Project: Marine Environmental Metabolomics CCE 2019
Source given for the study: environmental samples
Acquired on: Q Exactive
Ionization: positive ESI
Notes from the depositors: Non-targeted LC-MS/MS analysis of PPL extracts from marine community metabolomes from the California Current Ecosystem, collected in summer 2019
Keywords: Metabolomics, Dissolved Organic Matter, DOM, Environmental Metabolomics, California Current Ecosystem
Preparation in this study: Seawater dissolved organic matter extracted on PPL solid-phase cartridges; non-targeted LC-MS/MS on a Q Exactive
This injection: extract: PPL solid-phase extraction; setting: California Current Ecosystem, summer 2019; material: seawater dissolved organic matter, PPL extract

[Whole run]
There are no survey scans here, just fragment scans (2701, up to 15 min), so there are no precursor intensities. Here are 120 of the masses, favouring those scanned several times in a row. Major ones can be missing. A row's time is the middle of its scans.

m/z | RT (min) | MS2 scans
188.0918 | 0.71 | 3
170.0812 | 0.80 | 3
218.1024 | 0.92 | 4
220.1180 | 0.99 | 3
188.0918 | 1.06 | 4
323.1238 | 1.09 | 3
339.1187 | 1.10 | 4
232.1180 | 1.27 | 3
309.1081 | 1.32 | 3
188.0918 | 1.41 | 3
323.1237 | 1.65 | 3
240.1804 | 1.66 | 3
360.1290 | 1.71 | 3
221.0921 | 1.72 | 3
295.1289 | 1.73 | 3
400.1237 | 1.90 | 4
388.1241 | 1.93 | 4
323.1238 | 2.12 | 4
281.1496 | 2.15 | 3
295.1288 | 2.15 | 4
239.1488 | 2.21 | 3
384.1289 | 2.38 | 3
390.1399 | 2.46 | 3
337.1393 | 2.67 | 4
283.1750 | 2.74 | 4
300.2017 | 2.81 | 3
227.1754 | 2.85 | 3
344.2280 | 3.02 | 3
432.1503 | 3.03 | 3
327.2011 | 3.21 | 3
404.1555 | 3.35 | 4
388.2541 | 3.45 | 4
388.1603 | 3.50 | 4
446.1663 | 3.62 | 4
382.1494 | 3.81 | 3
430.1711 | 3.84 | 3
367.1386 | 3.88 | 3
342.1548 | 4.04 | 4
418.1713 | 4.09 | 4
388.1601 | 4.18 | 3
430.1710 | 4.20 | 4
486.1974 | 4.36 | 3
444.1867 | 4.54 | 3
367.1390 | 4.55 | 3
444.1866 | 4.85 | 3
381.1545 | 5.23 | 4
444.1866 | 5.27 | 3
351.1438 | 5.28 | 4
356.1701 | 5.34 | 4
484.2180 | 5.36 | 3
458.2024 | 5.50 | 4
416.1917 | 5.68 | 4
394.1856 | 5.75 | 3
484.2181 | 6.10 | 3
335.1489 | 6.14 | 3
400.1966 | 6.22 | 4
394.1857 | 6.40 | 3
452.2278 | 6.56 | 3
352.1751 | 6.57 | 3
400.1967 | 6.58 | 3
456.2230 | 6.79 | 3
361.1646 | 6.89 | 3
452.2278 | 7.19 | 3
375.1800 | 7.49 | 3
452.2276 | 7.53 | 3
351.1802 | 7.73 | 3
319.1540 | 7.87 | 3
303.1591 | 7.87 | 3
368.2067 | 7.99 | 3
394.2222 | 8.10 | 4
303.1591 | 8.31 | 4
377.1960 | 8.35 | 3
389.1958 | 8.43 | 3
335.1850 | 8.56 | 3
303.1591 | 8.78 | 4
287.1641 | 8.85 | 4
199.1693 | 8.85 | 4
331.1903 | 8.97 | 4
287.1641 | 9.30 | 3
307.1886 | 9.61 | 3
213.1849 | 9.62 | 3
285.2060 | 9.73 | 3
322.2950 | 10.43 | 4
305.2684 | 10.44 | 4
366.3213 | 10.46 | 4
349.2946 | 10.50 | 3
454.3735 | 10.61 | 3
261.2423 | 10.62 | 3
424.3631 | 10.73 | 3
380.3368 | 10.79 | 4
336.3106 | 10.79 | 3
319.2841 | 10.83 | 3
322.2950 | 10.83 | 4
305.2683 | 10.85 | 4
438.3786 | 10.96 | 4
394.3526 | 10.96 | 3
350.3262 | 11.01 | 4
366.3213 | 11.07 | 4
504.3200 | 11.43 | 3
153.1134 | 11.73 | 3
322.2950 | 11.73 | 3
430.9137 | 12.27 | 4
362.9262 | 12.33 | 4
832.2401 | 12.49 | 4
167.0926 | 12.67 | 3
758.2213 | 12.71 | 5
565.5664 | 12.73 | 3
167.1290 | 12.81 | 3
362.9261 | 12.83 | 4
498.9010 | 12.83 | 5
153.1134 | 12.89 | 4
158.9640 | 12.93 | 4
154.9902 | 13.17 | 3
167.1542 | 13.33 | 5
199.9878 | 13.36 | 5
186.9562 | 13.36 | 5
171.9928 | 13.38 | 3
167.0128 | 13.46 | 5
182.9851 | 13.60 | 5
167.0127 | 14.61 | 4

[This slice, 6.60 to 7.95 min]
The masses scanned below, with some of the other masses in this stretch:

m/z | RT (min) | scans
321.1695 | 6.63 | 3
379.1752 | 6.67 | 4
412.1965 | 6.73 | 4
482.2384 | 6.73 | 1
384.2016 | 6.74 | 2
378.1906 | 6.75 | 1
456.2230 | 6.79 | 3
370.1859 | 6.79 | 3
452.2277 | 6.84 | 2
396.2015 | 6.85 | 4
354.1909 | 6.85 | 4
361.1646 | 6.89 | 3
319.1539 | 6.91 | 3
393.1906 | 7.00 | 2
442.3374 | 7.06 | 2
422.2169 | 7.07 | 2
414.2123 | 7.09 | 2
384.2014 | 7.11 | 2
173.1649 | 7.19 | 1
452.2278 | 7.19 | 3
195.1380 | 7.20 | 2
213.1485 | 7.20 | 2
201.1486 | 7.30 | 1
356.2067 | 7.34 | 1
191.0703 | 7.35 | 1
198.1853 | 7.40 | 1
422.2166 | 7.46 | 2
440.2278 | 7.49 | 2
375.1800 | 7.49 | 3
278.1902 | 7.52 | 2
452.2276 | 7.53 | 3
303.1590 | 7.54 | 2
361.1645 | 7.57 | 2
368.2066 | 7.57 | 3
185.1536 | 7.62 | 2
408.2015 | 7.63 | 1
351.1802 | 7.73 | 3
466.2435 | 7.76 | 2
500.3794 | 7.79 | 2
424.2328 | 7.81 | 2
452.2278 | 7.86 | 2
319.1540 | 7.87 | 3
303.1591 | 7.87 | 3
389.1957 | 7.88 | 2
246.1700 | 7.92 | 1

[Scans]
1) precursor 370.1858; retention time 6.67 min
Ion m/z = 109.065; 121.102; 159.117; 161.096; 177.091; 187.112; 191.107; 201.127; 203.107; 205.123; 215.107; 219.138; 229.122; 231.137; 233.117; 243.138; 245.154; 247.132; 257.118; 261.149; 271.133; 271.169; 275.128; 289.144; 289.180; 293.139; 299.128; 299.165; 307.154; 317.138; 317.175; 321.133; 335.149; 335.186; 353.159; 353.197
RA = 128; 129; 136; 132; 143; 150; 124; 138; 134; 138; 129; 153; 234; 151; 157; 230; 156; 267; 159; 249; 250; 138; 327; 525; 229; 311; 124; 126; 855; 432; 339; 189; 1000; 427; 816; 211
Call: Likely formula C18H24O7 ([M+NH4]+, ion C18H28NO7+).

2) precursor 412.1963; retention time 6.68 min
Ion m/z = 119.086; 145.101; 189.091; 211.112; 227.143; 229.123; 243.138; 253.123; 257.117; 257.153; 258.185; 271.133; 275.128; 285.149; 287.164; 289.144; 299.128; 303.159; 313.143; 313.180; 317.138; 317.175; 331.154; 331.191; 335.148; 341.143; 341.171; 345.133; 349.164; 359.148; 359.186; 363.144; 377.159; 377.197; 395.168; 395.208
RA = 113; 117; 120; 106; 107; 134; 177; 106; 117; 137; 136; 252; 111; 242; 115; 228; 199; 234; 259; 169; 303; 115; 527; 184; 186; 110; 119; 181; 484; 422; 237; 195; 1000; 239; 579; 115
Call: Likely formula C20H26O8 ([M+NH4]+, ion C20H30NO8+).

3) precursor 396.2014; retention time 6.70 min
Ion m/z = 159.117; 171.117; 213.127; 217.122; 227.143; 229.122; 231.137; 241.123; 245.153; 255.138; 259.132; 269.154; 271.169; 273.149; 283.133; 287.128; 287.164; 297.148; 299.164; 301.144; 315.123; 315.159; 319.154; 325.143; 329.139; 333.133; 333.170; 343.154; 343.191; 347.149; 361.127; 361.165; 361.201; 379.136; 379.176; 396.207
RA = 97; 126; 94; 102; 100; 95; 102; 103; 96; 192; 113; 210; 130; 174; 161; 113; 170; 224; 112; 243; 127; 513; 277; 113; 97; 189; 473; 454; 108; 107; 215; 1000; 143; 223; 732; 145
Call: Likely formula C20H26O7 ([M+NH4]+, ion C20H30NO7+).

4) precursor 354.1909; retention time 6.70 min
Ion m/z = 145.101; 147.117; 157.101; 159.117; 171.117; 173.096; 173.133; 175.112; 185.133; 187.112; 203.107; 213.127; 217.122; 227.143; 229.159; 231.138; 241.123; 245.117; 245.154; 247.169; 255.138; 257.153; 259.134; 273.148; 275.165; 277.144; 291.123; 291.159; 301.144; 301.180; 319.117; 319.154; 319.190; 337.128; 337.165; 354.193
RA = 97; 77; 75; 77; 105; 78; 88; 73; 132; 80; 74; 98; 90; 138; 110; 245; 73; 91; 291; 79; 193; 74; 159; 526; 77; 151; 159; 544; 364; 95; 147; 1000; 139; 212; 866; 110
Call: Likely formula C18H24O6 ([M+NH4]+, ion C18H28NO6+).

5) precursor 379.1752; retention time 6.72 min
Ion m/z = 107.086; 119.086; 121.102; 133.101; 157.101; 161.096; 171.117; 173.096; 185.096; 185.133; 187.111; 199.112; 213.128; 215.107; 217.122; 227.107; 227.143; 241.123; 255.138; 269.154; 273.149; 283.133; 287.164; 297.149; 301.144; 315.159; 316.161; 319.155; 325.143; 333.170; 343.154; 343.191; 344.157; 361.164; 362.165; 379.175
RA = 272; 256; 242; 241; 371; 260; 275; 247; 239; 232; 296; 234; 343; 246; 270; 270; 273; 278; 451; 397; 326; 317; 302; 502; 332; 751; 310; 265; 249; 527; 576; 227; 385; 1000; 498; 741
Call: Composition C20H27O7+; not identified further.

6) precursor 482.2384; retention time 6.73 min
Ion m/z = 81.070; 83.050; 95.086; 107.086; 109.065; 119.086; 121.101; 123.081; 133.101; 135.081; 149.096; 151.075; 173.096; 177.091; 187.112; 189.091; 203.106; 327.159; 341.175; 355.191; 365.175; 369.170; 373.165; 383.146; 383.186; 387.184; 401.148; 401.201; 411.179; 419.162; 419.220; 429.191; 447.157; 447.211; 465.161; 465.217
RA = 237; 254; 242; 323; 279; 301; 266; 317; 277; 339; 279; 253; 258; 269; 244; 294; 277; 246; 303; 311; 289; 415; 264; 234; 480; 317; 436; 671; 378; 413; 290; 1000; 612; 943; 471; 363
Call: Likely formula C24H32O9 ([M+NH4]+, ion C24H36NO9+).

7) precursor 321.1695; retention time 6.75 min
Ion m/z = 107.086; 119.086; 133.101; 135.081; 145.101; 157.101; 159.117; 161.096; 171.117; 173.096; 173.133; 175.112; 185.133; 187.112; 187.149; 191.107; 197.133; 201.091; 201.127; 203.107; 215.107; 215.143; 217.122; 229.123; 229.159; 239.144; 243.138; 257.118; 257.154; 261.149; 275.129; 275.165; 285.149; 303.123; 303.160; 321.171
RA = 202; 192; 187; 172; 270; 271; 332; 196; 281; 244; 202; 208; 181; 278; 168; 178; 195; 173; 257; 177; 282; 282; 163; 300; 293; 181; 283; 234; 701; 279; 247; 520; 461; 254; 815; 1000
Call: Likely formula C18H24O5 ([M+H]+, ion C18H25O5+).

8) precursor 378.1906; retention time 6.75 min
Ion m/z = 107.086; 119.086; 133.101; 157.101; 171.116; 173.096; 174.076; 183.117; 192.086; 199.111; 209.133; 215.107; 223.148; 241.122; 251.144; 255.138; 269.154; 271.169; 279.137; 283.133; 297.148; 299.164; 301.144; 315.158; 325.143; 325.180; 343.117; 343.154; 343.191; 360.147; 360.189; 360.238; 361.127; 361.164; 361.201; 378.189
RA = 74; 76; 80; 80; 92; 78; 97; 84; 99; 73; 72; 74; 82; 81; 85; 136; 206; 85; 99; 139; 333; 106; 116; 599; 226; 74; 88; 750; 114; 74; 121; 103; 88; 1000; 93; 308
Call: Likely formula C20H24O6 ([M+NH4]+, ion C20H28NO6+).

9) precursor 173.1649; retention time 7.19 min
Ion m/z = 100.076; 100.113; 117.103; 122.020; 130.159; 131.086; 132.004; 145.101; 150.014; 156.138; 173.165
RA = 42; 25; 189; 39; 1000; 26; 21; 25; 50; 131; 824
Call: Likely formula C9H20N2O ([M+H]+, ion C9H21N2O+). Likely class: Organic carbonic acids and derivatives.
Structure candidates for C9H20N2O [M+H]+, most likely first:
  1,1-dibutylurea, CCCCN(CCCC)C(N)=O, p=46%
  none of these, p=54%

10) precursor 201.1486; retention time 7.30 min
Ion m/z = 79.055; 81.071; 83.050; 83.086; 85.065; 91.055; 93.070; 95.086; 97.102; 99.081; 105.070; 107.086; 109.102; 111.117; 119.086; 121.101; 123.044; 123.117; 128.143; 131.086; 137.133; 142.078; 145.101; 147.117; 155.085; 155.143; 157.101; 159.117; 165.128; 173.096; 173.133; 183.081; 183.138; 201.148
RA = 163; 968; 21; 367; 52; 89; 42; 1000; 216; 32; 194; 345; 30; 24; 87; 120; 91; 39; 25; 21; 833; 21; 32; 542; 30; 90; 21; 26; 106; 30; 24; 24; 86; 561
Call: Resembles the [M+H-H2O]+ spectrum of Brassylic acid (O=C(O)CCCCCCCCCCCC(=O)O, m/z 227.1642); the precursor differs by -C2H2. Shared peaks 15, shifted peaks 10. Ion formula C11H21O3+. The formula is firmer than the structure.

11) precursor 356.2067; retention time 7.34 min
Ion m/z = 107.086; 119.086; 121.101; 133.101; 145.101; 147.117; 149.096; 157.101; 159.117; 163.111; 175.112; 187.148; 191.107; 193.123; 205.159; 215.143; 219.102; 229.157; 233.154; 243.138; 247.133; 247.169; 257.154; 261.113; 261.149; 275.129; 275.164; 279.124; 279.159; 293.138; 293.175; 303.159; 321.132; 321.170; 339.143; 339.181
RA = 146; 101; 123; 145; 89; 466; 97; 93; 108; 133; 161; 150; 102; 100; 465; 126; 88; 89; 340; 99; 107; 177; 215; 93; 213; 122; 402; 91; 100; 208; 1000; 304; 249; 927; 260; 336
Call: Likely formula C18H26O6 ([M+NH4]+, ion C18H30NO6+).

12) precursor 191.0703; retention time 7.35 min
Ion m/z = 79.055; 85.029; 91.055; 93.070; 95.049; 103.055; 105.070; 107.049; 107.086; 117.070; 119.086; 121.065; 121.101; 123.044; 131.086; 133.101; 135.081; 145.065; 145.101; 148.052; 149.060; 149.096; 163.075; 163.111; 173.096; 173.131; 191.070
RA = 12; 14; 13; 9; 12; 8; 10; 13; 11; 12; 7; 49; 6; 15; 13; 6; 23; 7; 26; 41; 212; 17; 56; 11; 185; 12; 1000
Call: Composition C11H11O3+; not identified further.

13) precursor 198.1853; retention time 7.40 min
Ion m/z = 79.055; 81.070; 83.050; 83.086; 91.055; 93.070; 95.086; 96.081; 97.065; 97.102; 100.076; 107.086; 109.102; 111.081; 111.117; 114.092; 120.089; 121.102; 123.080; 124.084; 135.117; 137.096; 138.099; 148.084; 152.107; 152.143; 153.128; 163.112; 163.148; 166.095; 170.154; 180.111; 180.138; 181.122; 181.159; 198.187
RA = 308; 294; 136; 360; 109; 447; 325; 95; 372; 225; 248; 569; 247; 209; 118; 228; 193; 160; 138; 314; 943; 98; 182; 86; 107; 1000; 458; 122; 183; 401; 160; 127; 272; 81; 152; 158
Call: Likely formula C12H23NO ([M+H]+, ion C12H24NO+).

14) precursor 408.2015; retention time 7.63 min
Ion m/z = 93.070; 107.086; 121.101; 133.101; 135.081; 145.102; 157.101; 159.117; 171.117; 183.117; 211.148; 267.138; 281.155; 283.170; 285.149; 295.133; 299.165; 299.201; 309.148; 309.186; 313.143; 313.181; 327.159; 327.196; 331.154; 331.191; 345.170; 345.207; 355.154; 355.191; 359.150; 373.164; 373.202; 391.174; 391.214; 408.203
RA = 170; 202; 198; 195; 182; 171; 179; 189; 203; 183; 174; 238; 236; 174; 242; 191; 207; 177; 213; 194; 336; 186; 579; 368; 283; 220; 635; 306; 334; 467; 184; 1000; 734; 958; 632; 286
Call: Likely formula C21H26O7 ([M+NH4]+, ion C21H30NO7+).

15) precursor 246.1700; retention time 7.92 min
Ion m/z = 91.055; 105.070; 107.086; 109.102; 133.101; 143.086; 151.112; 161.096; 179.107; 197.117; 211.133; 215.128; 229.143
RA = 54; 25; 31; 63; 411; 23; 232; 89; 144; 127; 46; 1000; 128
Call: Composition C12H24NO4+; not identified further.

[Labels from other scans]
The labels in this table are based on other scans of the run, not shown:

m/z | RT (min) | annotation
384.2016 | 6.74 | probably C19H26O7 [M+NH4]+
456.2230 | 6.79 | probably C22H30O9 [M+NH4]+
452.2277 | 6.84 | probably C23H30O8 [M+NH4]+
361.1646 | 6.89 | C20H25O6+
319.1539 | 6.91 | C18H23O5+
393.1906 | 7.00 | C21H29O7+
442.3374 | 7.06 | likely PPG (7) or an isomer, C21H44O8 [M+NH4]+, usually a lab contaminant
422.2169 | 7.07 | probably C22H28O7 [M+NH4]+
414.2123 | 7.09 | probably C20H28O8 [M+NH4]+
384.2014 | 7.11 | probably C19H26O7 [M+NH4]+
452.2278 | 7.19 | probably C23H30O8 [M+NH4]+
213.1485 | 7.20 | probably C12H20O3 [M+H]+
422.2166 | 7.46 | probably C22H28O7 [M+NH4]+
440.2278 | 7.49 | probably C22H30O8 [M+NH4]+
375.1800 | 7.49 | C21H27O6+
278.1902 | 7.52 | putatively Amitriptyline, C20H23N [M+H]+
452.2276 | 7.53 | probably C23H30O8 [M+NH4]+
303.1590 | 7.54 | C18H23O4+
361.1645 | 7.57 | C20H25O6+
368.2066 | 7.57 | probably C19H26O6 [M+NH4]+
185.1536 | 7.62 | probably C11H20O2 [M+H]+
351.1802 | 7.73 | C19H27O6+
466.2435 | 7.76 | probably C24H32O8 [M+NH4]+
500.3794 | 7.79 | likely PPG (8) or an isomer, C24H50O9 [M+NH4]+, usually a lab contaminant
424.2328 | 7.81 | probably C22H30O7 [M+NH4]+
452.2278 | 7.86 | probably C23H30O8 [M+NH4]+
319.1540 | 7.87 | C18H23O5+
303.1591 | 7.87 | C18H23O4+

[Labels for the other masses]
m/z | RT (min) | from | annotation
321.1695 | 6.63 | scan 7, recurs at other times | probably C18H24O5 [M+H]+ (perhaps background, or a peak's tail)
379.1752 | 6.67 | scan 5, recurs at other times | C20H27O7+ (perhaps background, or a peak's tail)
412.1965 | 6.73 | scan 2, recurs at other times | probably C20H26O8 [M+NH4]+ (perhaps background, or a peak's tail)
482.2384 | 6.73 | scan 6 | probably C24H32O9 [M+NH4]+
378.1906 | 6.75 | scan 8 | probably C20H24O6 [M+NH4]+
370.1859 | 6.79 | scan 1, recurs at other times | probably C18H24O7 [M+NH4]+ (perhaps background, or a peak's tail)
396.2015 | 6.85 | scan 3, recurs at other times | probably C20H26O7 [M+NH4]+ (perhaps background, or a peak's tail)
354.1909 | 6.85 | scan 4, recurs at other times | probably C18H24O6 [M+NH4]+ (perhaps background, or a peak's tail)
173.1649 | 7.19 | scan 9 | probably C9H20N2O [M+H]+
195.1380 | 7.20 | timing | probably [M+H-H2O]+ of the molecule that gives 213.1485 (C12H20O3)
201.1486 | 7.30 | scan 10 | C11H21O3+
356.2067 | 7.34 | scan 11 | probably C18H26O6 [M+NH4]+
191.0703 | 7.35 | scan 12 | C11H11O3+
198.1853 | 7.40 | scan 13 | probably C12H23NO [M+H]+
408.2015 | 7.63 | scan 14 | probably C21H26O7 [M+NH4]+
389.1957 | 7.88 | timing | probably [M+H-H2O]+ of the molecule that gives 424.2328 (C22H30O7)
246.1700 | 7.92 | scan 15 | C12H24NO4+

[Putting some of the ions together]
- At 7.20 min, 2 masses probably come from one molecule, C12H20O3: 213.1485 [M+H]+ and 195.1380 [M+H-H2O]+.
- At 7.81 min, 2 masses probably come from one molecule, C22H30O7: 424.2328 [M+NH4]+ and 389.1957 [M+H-H2O]+.